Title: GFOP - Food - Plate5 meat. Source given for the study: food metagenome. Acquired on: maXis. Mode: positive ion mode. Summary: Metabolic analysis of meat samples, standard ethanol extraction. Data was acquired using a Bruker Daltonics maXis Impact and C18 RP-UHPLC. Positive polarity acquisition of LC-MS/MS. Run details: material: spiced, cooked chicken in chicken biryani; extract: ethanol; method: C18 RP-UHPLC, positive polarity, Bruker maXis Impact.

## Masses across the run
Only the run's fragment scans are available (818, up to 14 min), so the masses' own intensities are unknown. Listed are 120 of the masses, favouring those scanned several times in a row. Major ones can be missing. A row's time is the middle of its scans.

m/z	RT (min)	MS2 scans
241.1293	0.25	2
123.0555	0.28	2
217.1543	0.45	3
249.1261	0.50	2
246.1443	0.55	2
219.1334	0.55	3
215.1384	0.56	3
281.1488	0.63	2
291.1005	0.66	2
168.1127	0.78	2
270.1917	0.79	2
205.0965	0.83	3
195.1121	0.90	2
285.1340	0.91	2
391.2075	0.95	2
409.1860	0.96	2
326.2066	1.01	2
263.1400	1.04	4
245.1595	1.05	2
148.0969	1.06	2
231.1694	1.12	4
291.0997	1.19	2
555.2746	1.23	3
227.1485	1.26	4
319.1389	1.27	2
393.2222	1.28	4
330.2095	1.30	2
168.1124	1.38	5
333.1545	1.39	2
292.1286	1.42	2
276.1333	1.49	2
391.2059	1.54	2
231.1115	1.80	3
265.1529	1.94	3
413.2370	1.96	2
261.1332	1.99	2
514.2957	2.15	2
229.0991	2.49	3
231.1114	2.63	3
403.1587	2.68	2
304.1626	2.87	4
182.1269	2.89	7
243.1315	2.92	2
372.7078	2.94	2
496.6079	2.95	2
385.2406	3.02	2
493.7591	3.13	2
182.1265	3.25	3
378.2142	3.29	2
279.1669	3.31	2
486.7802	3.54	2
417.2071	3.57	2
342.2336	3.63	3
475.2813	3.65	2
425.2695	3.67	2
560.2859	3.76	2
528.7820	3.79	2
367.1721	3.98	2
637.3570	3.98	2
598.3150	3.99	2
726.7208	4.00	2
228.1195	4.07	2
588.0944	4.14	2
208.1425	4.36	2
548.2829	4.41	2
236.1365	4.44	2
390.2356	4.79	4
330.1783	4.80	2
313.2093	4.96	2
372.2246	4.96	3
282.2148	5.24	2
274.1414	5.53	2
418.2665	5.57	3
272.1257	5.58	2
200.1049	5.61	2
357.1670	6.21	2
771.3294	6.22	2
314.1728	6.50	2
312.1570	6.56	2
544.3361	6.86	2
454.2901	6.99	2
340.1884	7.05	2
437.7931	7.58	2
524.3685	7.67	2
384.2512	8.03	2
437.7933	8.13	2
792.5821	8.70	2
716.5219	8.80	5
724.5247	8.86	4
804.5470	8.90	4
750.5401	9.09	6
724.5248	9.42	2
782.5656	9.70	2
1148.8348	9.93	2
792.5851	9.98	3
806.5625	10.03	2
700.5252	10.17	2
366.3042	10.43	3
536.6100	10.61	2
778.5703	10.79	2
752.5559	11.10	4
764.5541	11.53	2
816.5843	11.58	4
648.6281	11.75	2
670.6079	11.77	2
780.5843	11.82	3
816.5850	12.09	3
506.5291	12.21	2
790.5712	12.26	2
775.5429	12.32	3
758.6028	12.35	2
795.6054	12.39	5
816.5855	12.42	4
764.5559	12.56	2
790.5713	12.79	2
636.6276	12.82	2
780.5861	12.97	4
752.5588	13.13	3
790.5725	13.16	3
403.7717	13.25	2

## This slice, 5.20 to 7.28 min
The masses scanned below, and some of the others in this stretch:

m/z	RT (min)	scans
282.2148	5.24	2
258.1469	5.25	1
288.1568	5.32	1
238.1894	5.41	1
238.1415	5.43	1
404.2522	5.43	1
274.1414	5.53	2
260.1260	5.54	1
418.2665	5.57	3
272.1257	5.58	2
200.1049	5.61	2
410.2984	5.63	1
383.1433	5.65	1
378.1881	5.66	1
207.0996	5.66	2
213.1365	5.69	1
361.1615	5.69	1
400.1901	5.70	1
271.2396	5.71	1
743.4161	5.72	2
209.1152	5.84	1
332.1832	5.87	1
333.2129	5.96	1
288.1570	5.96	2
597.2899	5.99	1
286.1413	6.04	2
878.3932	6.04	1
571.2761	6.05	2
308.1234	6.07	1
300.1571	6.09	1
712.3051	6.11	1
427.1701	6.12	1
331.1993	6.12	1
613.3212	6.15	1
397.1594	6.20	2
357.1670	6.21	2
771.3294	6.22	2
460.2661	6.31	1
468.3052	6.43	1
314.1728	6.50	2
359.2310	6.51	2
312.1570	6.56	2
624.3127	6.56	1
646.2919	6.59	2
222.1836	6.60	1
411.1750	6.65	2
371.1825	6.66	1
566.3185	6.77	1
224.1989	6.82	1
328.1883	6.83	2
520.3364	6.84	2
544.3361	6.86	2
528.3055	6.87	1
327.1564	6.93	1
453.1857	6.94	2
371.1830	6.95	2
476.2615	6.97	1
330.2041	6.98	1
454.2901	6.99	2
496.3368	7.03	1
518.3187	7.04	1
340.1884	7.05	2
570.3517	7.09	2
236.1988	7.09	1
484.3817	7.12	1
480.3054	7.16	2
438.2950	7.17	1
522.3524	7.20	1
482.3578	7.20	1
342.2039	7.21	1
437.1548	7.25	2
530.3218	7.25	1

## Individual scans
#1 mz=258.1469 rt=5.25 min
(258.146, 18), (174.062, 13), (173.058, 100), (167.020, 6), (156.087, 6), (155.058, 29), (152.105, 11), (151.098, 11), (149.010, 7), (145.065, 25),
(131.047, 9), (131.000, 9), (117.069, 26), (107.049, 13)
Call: [M+H]+ of C16H19NO2; best candidate, uncertain: Coumaperine, O=C(C=CC=Cc1ccc(O)cc1)N1CCCCC1.
Annotated peaks: 258.146 = C16H20NO2+ precursor; 173.058 = C11H9O2+ (loss of C5H11N); 145.065 = C10H9O+ (loss of C6H11NO); 117.069 = C9H9+ (loss of C7H11NO2); 107.049 = C7H7O+ (loss of C9H13NO)
Candidates for C16H19NO2 [M+H]+, with the chance of each: Coumaperine, O=C(C=CC=Cc1ccc(O)cc1)N1CCCCC1: 0.51; 5-(3-hydroxyphenyl)-1-piperidin-1-ylpenta-2,4-dien-1-one, O=C(C=CC=Cc1cccc(O)c1)N1CCCCC1: 0.05; none of these: 0.44

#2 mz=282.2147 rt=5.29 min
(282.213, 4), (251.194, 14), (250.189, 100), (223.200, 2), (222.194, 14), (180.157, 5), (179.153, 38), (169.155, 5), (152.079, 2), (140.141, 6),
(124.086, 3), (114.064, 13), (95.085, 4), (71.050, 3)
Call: C15H28N3O2+; most likely C15H27N3O2 as [M+H]+. No structure assigned.
Annotated peaks: 282.213 = C15H28N3O2+ precursor; 250.189 = C14H24N3O+ (loss of CH4O); 222.194 = C13H24N3+ (loss of C2H4O2); 179.153 = C11H19N2+ (loss of C4H9NO2); 95.085 = C7H11+ (loss of C8H17N3O2)

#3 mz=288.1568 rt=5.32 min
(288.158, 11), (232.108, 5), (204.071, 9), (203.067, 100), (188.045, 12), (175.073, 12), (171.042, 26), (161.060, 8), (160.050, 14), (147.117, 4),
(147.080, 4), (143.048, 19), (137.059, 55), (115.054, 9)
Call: Composition C17H22NO3+; not identified further. Likely class: Phenols.
Annotated peaks: 288.158 = C17H22NO3+ precursor; 171.042 = C11H7O2+ (loss of C6H15NO); 161.060 = C10H9O2+ (loss of C7H13NO); 147.117 = C11H15+ (loss of C6H7NO3); 147.080 = C10H11O+ (loss of C7H11NO2); 143.048 = C10H7O+ (loss of C7H15NO2); 137.059 = C8H9O2+ (loss of C9H13NO); 115.054 = C9H7+ (loss of C8H15NO3)

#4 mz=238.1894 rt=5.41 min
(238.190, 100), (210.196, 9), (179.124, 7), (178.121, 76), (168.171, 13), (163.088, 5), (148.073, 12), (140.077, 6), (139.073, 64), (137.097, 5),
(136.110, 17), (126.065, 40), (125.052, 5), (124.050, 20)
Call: Precursor loses CO to 210.196. Tentative formulas, best first: C13H24N3O+, score 0.29. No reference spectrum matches.

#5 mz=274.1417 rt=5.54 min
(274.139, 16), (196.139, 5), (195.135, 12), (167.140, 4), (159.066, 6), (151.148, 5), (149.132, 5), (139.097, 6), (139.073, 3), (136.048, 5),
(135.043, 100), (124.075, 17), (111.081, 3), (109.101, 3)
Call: [M+H]+ of C16H19NO3; best candidate, uncertain: Piperamide-C5:1, O=C(C=CCCc1ccc2c(c1)OCO2)N1CCCC1.
Annotated peaks: 149.132 = C11H17+ (loss of C5H3NO3); 135.043 = C8H7O2+ (loss of C8H13NO); 124.075 = C7H10NO+ (loss of C9H10O2)
Candidates for C16H19NO3 [M+H]+, with the chance of each: Piperamide-C5:1, O=C(C=CCCc1ccc2c(c1)OCO2)N1CCCC1: 0.68; none of these: 0.32

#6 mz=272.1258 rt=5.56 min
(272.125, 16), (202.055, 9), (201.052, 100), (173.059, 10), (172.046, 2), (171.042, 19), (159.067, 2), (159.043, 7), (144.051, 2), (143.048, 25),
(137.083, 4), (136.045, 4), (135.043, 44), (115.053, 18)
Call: [M+H]+, C16H17NO3, O=C(C=CC=Cc1ccc2c(c1)OCO2)N1CCCC1, Piperyline [level 2].
Annotated peaks: 272.125 = C16H18NO3+ precursor; 201.052 = C12H9O3+ from *C(=O)C=CC=Cc1ccc2c(c1)OCO2; 173.059 = C11H9O2+ from *C=CC=Cc1ccc2c(c1)OCO2; 159.043 = C10H7O2+ (loss of C6H11NO); 143.048 = C10H7O+ (loss of C6H11NO2); 135.043 = C8H7O2+ (loss of C8H11NO); 115.053 = C9H7+ (loss of C7H11NO3)

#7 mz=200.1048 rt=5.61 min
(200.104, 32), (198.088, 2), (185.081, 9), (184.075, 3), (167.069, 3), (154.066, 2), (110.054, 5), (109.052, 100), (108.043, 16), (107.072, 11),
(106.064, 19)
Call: Tentatively 3-(4-methylanilino)phenol, Cc1ccc(Nc2cccc(O)c2)cc1 or a related isomer (C13H13NO, [M+H]+).
Annotated peaks: 200.104 = C13H14NO+ precursor; 108.043 = C6H6NO+ (loss of C7H8); 106.064 = C7H8N+ (loss of C6H6O)

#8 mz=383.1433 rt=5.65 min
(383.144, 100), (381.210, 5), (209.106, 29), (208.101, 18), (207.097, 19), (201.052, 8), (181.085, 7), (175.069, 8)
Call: Tentative composition C20H24NaO6+. This ion alone may not settle the call.

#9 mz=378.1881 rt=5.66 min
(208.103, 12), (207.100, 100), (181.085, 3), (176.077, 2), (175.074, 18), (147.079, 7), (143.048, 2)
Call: C20H28NO6+; most likely C20H24O6 as [M+NH4]+. No structure assigned.
Annotated peaks: 207.100 = C12H15O3+ (loss of C8H13NO3); 175.074 = C11H11O2+; 147.079 = C10H11O+
Candidates for C20H24O6 [M+NH4]+, with the chance of each: COc1cc(C2CC(C)c3cc(OC)c(O)c(OC)c32)cc(OC)c1O: 0.18; COc1cc(C=CC(C)c2cc(OC)c(O)c(OC)c2)cc(OC)c1O: 0.09; COc1cc(C2CCCc3cc(OC)c(O)c(OC)c32)cc(OC)c1O (in silico): 0.03; none of these: 0.70

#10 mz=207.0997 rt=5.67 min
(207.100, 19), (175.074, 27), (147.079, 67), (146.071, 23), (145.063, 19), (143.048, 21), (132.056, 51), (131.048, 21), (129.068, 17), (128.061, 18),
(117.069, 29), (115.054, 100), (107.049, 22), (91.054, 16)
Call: Composition C12H15O3+; not identified further.
Annotated peaks: 207.100 = C12H15O3+ precursor; 175.074 = C11H11O2+ (loss of CH4O); 147.079 = C10H11O+ (loss of C2H4O2); 145.063 = C10H9O+ (loss of C2H6O2); 143.048 = C10H7O+; 131.048 = C9H7O+ (loss of C3H8O2); 117.069 = C9H9+ (loss of C3H6O3); 115.054 = C9H7+ (loss of C3H8O3); 107.049 = C7H7O+ (loss of C5H8O2); 91.054 = C7H7+ (loss of C5H8O3)

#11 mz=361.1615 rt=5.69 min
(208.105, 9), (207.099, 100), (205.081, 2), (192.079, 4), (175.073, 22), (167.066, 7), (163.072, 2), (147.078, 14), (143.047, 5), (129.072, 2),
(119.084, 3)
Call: Elutes with scan 9, and together they fit one molecule, C20H24O6, as [M+NH4]+ there and [M+H]+ here. That would make the ion C20H25O6+.
Annotated peaks: 207.099 = C12H15O3+ (loss of C8H10O3)

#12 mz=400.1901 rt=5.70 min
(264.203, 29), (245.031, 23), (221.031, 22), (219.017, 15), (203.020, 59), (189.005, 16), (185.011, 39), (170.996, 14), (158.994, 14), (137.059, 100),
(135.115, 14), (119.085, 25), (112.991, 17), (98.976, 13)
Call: Fragments with one fitting formula: 119.085 C9H11+. Formula: undetermined. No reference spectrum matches.

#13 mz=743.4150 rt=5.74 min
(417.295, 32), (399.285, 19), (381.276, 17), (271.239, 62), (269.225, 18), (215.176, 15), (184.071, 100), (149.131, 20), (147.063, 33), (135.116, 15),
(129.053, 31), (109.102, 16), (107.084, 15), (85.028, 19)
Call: Fragments with one fitting formula: 135.116 C10H15+, 109.102 C8H13+, 85.028 C4H5O2+. Formula: undetermined. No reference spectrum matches.

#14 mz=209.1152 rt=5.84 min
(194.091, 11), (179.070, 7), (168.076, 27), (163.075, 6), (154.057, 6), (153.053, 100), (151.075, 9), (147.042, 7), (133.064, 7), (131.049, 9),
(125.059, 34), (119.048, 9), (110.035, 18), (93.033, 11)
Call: Composition C12H17O3+; not identified further.
Annotated peaks: 179.070 = C10H11O3+ (loss of C2H6); 163.075 = C10H11O2+ (loss of C2H6O); 153.053 = C8H9O3+ (loss of C4H8); 151.075 = C9H11O2+ (loss of C3H6O); 147.042 = C9H7O2+; 133.064 = C9H9O+ (loss of C3H8O2); 131.049 = C9H7O+; 125.059 = C7H9O2+ (loss of C5H8O); 119.048 = C8H7O+ (loss of C4H10O2); 93.033 = C6H5O+ (loss of C6H12O2)

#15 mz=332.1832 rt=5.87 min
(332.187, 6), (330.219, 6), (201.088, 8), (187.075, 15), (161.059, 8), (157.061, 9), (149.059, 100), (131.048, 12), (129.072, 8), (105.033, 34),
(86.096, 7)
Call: Composition C19H26NO4+; not identified further. Likely class: Benzodioxoles. This scan alone may not settle the call.
Annotated peaks: 332.187 = C19H26NO4+ precursor; 187.075 = C12H11O2+ (loss of C7H15NO2); 161.059 = C10H9O2+ (loss of C9H17NO2); 149.059 = C9H9O2+ (loss of C10H17NO2); 131.048 = C9H7O+; 105.033 = C7H5O+; 86.096 = C5H12N+

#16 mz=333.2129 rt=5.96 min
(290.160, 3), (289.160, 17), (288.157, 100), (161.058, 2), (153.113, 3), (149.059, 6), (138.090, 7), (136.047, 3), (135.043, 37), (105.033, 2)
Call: Tentative composition C19H29N2O3+.
Annotated peaks: 288.157 = C17H22NO3+ (loss of C2H7N); 149.059 = C9H9O2+ (loss of C10H20N2O); 138.090 = C8H12NO+ (loss of C11H17NO2); 135.043 = C8H7O2+ (loss of C11H22N2O)

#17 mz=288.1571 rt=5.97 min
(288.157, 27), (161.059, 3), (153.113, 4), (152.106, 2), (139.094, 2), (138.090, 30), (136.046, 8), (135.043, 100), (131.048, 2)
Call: Neutral formula C17H21NO3 ([M+H]+); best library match Piperanine, SMILES O=C(C=CCCc1ccc2c(c1)OCO2)N1CCCCC1.
Annotated peaks: 288.157 = C17H22NO3+ precursor; 161.059 = C10H9O2+ (loss of C7H13NO); 152.106 = C9H14NO+ from *CC=CC(=O)N1CCCCC1; 138.090 = C8H12NO+ from *C=CC(=O)N1CCCCC1; 135.043 = C8H7O2+ methylenedioxybenzyl or methoxybenzoyl; 131.048 = C9H7O+ (loss of C8H15NO2)

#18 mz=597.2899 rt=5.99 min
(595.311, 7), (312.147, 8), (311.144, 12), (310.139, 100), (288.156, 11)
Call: Appears at about the same time as scan 17, and together they fit one molecule, C17H21NO3, as [M+H]+ there and [2M+Na]+ here. [2M+Na]+ of C17H21NO3, probably Piperanine, O=C(C=CCCc1ccc2c(c1)OCO2)N1CCCCC1. Likely class: Benzodioxoles. This ion alone may not settle the call.
Annotated peaks: 310.139 = C17H21NNaO3+

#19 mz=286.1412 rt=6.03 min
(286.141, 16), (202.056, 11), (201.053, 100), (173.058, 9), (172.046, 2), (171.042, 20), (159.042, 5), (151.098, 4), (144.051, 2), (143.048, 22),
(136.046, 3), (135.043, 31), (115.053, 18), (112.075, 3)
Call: Neutral formula C17H19NO3 ([M+H]+); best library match Piperine, SMILES O=C(C=CC=Cc1ccc2c(c1)OCO2)N1CCCCC1.
Annotated peaks: 286.141 = C17H20NO3+ precursor; 201.053 = C12H9O3+ from *C(=O)C=CC=Cc1ccc2c(c1)OCO2; 173.058 = C11H9O2+ from *C=CC=Cc1ccc2c(c1)OCO2; 171.042 = C11H7O2+ (loss of C6H13NO); 159.042 = C10H7O2+ (loss of C7H13NO); 143.048 = C10H7O+ (loss of C7H13NO2); 135.043 = C8H7O2+ (loss of C9H13NO); 115.053 = C9H7+ (loss of C8H13NO3); 112.075 = C6H10NO+ from *C(=O)N1CCCCC1

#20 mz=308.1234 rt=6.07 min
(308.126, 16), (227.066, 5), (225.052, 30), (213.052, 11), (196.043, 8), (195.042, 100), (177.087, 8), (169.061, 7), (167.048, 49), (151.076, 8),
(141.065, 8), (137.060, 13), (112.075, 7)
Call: Comes out with scan 19, and together they fit one molecule, C17H19NO3, as [M+H]+ there and [M+Na]+ here. [M+Na]+ of C17H19NO3, probably Piperine, O=C(C=CC=Cc1ccc2c(c1)OCO2)N1CCCCC1. This ion alone may not settle the call.
Annotated peaks: 308.126 = C17H19NNaO3+ precursor; 227.066 = C12H12NaO3+ (loss of C5H7N); 213.052 = C11H10NaO3+ (loss of C6H9N); 177.087 = C9H14NaO2+ (loss of C8H5NO); 169.061 = C10H10NaO+ (loss of C7H9NO2); 167.048 = C12H7O+ (loss of C5H12NNaO2); 137.060 = C8H9O2+ (loss of C9H10NNaO); 112.075 = C6H10NO+ from *C(=O)N1CCCCC1

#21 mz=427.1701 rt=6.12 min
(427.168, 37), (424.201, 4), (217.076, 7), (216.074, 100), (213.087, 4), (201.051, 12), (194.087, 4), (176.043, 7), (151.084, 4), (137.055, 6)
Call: C22H28NaO7+; most likely C22H28O7 as [M+Na]+. No structure assigned.
Annotated peaks: 427.168 = C22H28NaO7+ precursor; 201.051 = C10H10NaO3+
Candidates for C22H28O7 [M+Na]+, with the chance of each: C=CCc1cc(OC)c(OC(C)C(O)c2cc(OC)c(O)c(OC)c2)c(OC)c1: 0.17; C=CCc1cc(OC)c(OC(C)C(O)c2cc(O)c(OC)c(OC)c2)c(OC)c1: 0.12; none of these: 0.71

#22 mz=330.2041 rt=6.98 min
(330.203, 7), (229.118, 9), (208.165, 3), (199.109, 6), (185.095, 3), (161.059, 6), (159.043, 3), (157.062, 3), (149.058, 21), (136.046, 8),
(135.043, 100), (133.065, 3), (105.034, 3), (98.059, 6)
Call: Composition C20H28NO3+; not identified further. Likely class: Benzodioxoles.
Annotated peaks: 330.203 = C20H28NO3+ precursor; 199.109 = C14H15O+ (loss of C6H13NO2); 161.059 = C10H9O2+ (loss of C10H19NO); 149.058 = C9H9O2+ (loss of C11H19NO); 135.043 = C8H7O2+ (loss of C12H21NO); 98.059 = C5H8NO+

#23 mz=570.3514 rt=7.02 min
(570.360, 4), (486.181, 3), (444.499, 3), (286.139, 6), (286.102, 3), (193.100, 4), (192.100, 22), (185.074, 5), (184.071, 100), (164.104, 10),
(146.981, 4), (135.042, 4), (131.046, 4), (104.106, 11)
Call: C30H53NO7P+; most likely C30H52NO7P as [M+H]+. No structure assigned.
Annotated peaks: 570.360 = C30H53NO7P+ precursor; 286.139 = C10H25NO6P+; 192.100 = C11H14NO2+; 184.071 = C5H15NO4P+; 135.042 = C8H7O2+; 104.106 = C5H14NO+

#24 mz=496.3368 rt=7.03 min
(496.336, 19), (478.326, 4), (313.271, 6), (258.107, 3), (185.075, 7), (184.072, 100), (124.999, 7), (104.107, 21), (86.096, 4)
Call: LPC 16:0, C24H50NO7P, [M+H]+; lysophosphatidylcholine by its class-specific fragments.
Annotated peaks: 496.336 = C24H51NO7P+ precursor; 478.326 = C24H49NO6P+ (loss of H2O); 313.271 = C19H37O3+ (loss of C5H14NO4P); 184.072 = C5H15NO4P+; 124.999 = C2H6O4P+; 104.107 = C5H14NO+; 86.096 = C5H12N+

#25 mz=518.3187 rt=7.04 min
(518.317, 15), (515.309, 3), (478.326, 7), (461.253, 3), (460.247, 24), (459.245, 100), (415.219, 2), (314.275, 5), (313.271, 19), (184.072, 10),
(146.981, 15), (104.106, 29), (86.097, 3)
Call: Elutes with scan 24, and the two masses fit one molecule, C24H50NO7P, as [M+H]+ there and [M+Na]+ here. Level 3: C24H50NO7P | [M+Na]+ | LPC 16:0 or isomer. Branching and the place of the chain on the backbone are not determined.
Annotated peaks: 459.245 = C21H41NaO7P+ (loss of C3H9N); 415.219 = C19H37NaO6P+ (loss of C5H13NO); 313.271 = C19H37O3+; 146.981 = C2H5NaO4P+; 104.106 = C5H14NO+; 86.097 = C5H12N+

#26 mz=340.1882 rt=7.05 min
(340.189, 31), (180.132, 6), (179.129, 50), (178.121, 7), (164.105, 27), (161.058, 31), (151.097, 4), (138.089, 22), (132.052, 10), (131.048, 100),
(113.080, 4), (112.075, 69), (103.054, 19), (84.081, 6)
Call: Composition C21H26NO3+; not identified further.
Annotated peaks: 340.189 = C21H26NO3+ precursor; 178.121 = C11H16NO+ (loss of C10H10O2); 164.105 = C10H14NO+ (loss of C11H12O2); 161.058 = C10H9O2+ (loss of C11H17NO); 138.089 = C8H12NO+; 131.048 = C9H7O+; 112.075 = C6H10NO+; 103.054 = C8H7+; 84.081 = C5H10N+

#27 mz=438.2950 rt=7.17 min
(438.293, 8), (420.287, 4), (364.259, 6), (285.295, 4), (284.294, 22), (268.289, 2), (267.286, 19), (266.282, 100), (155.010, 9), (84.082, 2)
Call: LPE O-16:1, C21H44NO6P, [M+H]+ (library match).
Annotated peaks: 438.293 = C21H45NO6P+ precursor; 420.287 = C21H43NO5P+ (loss of H2O); 364.259 = C18H39NO4P+ (loss of C3H6O2); 284.294 = C18H38NO+ (loss of C3H7O5P); 266.282 = C18H36N+ (loss of C3H9O6P); 155.010 = C3H8O5P+; 84.082 = C5H10N+

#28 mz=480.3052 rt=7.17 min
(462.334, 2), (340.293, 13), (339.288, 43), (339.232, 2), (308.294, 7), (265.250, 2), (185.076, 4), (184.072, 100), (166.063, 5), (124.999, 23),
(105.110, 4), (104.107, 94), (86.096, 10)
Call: Composition C23H47NO7P+; not identified further.
Annotated peaks: 339.288 = C21H39O3+ (loss of C2H8NO4P); 308.294 = C20H38NO+ (loss of C3H9O6P); 184.072 = C5H15NO4P+; 166.063 = C12H8N+; 124.999 = C2H6O4P+; 104.107 = C5H14NO+; 86.096 = C5H12N+

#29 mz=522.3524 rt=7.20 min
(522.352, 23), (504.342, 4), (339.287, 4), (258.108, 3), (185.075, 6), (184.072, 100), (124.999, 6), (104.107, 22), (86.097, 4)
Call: [M+H]+ of LPC 18:1, C26H52NO7P (rule-based lipid annotation).
Annotated peaks: 522.352 = C26H53NO7P+ precursor; 504.342 = C26H51NO6P+ (loss of H2O); 184.072 = C5H15NO4P+; 124.999 = C2H6O4P+; 104.107 = C5H14NO+

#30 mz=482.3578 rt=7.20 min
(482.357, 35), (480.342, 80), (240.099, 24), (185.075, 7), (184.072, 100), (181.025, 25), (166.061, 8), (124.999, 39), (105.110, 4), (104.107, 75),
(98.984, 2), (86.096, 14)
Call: C24H52NO6P, [M+H]+: LPC O-16:0 or an isomer (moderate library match).
Annotated peaks: 482.357 = C24H53NO6P+ precursor; 184.072 = C5H15NO4P+; 166.061 = C5H13NO3P+; 124.999 = C2H6O4P+; 104.107 = C5H14NO+; 98.984 = H4O4P+; 86.096 = C5H12N+

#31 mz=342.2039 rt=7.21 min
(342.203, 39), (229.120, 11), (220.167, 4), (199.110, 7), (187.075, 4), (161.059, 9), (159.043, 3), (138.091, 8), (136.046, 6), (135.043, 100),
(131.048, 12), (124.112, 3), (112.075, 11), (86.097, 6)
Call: Level 2: Pipernonaline | C21H27NO3 | [M+H]+ | O=C(C=CCCCCC=Cc1ccc2c(c1)OCO2)N1CCCCC1.
Annotated peaks: 342.203 = C21H28NO3+ precursor; 229.120 = C15H17O2+ from *C=CCCCCC=Cc1ccc2c(c1)OCO2; 199.110 = C14H15O+ (loss of C7H13NO2); 187.075 = C12H11O2+ (loss of C9H17NO); 161.059 = C10H9O2+ from *CC=Cc1ccc2c(c1)OCO2; 159.043 = C10H7O2+ (loss of C11H21NO); 138.091 = C8H12NO+ from *C=CC(=O)N1CCCCC1; 135.043 = C8H7O2+; 131.048 = C9H7O+; 124.112 = C8H14N+; 112.075 = C6H10NO+ from *C(=O)N1CCCCC1; 86.097 = C5H12N+ from *N1CCCCC1

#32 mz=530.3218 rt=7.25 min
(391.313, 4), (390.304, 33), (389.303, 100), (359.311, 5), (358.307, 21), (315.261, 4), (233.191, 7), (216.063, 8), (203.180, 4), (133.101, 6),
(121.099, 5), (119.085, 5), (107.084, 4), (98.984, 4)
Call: Fragments are those of a lysophosphatidylethanolamine. Mass fits LPE 22:4, C27H48NO7P, as [M+H]+.
Annotated peaks: 389.303 = C25H41O3+ (loss of C2H8NO4P); 358.307 = C24H40NO+ (loss of C3H9O6P); 233.191 = C16H25O+; 203.180 = C15H23+; 133.101 = C10H13+; 121.099 = C9H13+; 119.085 = C9H11+; 98.984 = H4O4P+

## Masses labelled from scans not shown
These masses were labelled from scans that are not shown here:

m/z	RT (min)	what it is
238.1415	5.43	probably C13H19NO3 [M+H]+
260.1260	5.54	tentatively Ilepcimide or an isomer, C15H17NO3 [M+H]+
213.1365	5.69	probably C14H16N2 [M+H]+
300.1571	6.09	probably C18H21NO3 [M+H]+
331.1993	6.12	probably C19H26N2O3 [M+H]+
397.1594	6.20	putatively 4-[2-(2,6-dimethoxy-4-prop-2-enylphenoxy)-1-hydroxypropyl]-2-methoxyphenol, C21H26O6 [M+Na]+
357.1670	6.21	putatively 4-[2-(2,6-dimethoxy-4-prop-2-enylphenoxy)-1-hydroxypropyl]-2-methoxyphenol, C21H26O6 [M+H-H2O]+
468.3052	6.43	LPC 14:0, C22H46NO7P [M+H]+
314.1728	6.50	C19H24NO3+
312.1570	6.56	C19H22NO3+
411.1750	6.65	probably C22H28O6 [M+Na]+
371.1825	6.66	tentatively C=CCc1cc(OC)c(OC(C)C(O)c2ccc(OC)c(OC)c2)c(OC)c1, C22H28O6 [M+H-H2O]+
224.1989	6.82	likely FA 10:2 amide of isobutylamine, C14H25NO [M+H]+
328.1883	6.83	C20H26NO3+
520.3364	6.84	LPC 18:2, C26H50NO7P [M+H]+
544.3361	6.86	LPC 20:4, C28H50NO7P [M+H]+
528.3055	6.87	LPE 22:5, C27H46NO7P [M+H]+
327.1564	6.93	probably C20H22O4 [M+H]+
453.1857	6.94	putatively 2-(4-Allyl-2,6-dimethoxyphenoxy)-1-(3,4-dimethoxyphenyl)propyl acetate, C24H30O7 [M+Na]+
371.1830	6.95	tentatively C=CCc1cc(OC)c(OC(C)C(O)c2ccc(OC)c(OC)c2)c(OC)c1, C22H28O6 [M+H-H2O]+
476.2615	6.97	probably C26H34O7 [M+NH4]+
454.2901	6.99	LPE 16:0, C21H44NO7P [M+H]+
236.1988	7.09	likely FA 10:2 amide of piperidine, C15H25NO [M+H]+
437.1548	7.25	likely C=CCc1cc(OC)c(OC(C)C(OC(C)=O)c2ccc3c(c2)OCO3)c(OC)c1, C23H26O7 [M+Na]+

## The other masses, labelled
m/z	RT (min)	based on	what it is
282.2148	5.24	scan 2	probably C15H27N3O2 [M+H]+
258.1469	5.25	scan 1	tentatively Coumaperine, C16H19NO2 [M+H]+
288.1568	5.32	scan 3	C17H22NO3+
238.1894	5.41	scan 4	unassigned
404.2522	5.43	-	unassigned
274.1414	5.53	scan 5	tentatively Piperamide-C5:1, C16H19NO3 [M+H]+
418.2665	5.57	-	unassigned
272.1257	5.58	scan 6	putatively Piperyline, C16H17NO3 [M+H]+
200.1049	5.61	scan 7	tentatively 3-(4-methylanilino)phenol or an isomer, C13H13NO [M+H]+
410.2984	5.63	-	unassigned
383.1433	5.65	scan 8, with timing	probably [M+Na]+ of the molecule that gives 378.1881 (C20H24O6)
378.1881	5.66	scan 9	probably C20H24O6 [M+NH4]+
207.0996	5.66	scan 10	C12H15O3+
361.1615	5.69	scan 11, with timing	probably [M+H]+ of the molecule that gives 378.1881 (C20H24O6)
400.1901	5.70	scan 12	unassigned
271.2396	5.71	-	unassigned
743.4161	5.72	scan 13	unassigned
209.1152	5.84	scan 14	C12H17O3+
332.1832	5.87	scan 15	probably C19H26NO4+
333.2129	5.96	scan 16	tentatively C19H29N2O3+
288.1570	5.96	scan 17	putatively Piperanine, C17H21NO3 [M+H]+
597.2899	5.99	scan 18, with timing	probably [2M+Na]+ of the molecule that gives 288.1570 (putatively Piperanine)
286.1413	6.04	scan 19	putatively Piperine, C17H19NO3 [M+H]+
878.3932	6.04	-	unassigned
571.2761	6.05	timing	probably [2M+H]+ of the molecule that gives 286.1413 (putatively Piperine)
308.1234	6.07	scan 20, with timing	probably [M+Na]+ of the molecule that gives 286.1413 (putatively Piperine)
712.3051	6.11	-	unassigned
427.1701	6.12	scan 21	probably C22H28O7 [M+Na]+
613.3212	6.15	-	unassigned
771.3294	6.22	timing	probably [2M+Na]+ of the molecule that gives 397.1594 (C21H26O6)
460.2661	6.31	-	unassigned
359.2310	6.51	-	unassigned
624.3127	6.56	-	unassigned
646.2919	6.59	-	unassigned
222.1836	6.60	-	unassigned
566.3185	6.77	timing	probably [M+Na]+ of the molecule that gives 544.3361 (LPC 20:4)
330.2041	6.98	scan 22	C20H28NO3+
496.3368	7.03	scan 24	LPC 16:0, C24H50NO7P [M+H]+
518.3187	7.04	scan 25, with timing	probably [M+Na]+ of the molecule that gives 496.3368 (LPC 16:0)
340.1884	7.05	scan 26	C21H26NO3+
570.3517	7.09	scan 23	probably C30H52NO7P [M+H]+
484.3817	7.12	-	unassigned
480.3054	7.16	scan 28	C23H47NO7P+
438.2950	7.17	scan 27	putatively LPE O-16:1, C21H44NO6P [M+H]+
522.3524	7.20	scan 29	LPC 18:1, C26H52NO7P [M+H]+
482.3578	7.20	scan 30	tentatively LPC O-16:0 or an isomer, C24H52NO6P [M+H]+
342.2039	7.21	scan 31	putatively Pipernonaline, C21H27NO3 [M+H]+
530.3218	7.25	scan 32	LPE 22:4, C27H48NO7P [M+H]+

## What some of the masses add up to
- At 5.66 min, 3 masses probably come from one molecule, C20H24O6: 378.1881 [M+NH4]+, 361.1615 [M+H]+ and 383.1433 [M+Na]+.
- At 5.96 min, 2 masses probably come from one molecule, putatively Piperanine (C17H21NO3): 288.1570 [M+H]+ and 597.2899 [2M+Na]+.
- At 6.04 min, 3 masses probably come from one molecule, putatively Piperine (C17H19NO3): 286.1413 [M+H]+, 308.1234 [M+Na]+ and 571.2761 [2M+H]+.
- At 6.20 min, 2 masses probably come from one molecule, putatively 4-[2-(2,6-dimethoxy-4-prop-2-enylphenoxy)-1-hydroxypropyl]-2-methoxyphenol (C21H26O6): 397.1594 [M+Na]+ and 771.3294 [2M+Na]+.
- At 6.86 min, 2 masses probably come from one molecule, LPC 20:4 (C28H50NO7P): 544.3361 [M+H]+ and 566.3185 [M+Na]+.
- At 7.03 min, 2 masses probably come from one molecule, LPC 16:0 (C24H50NO7P): 496.3368 [M+H]+ and 518.3187 [M+Na]+.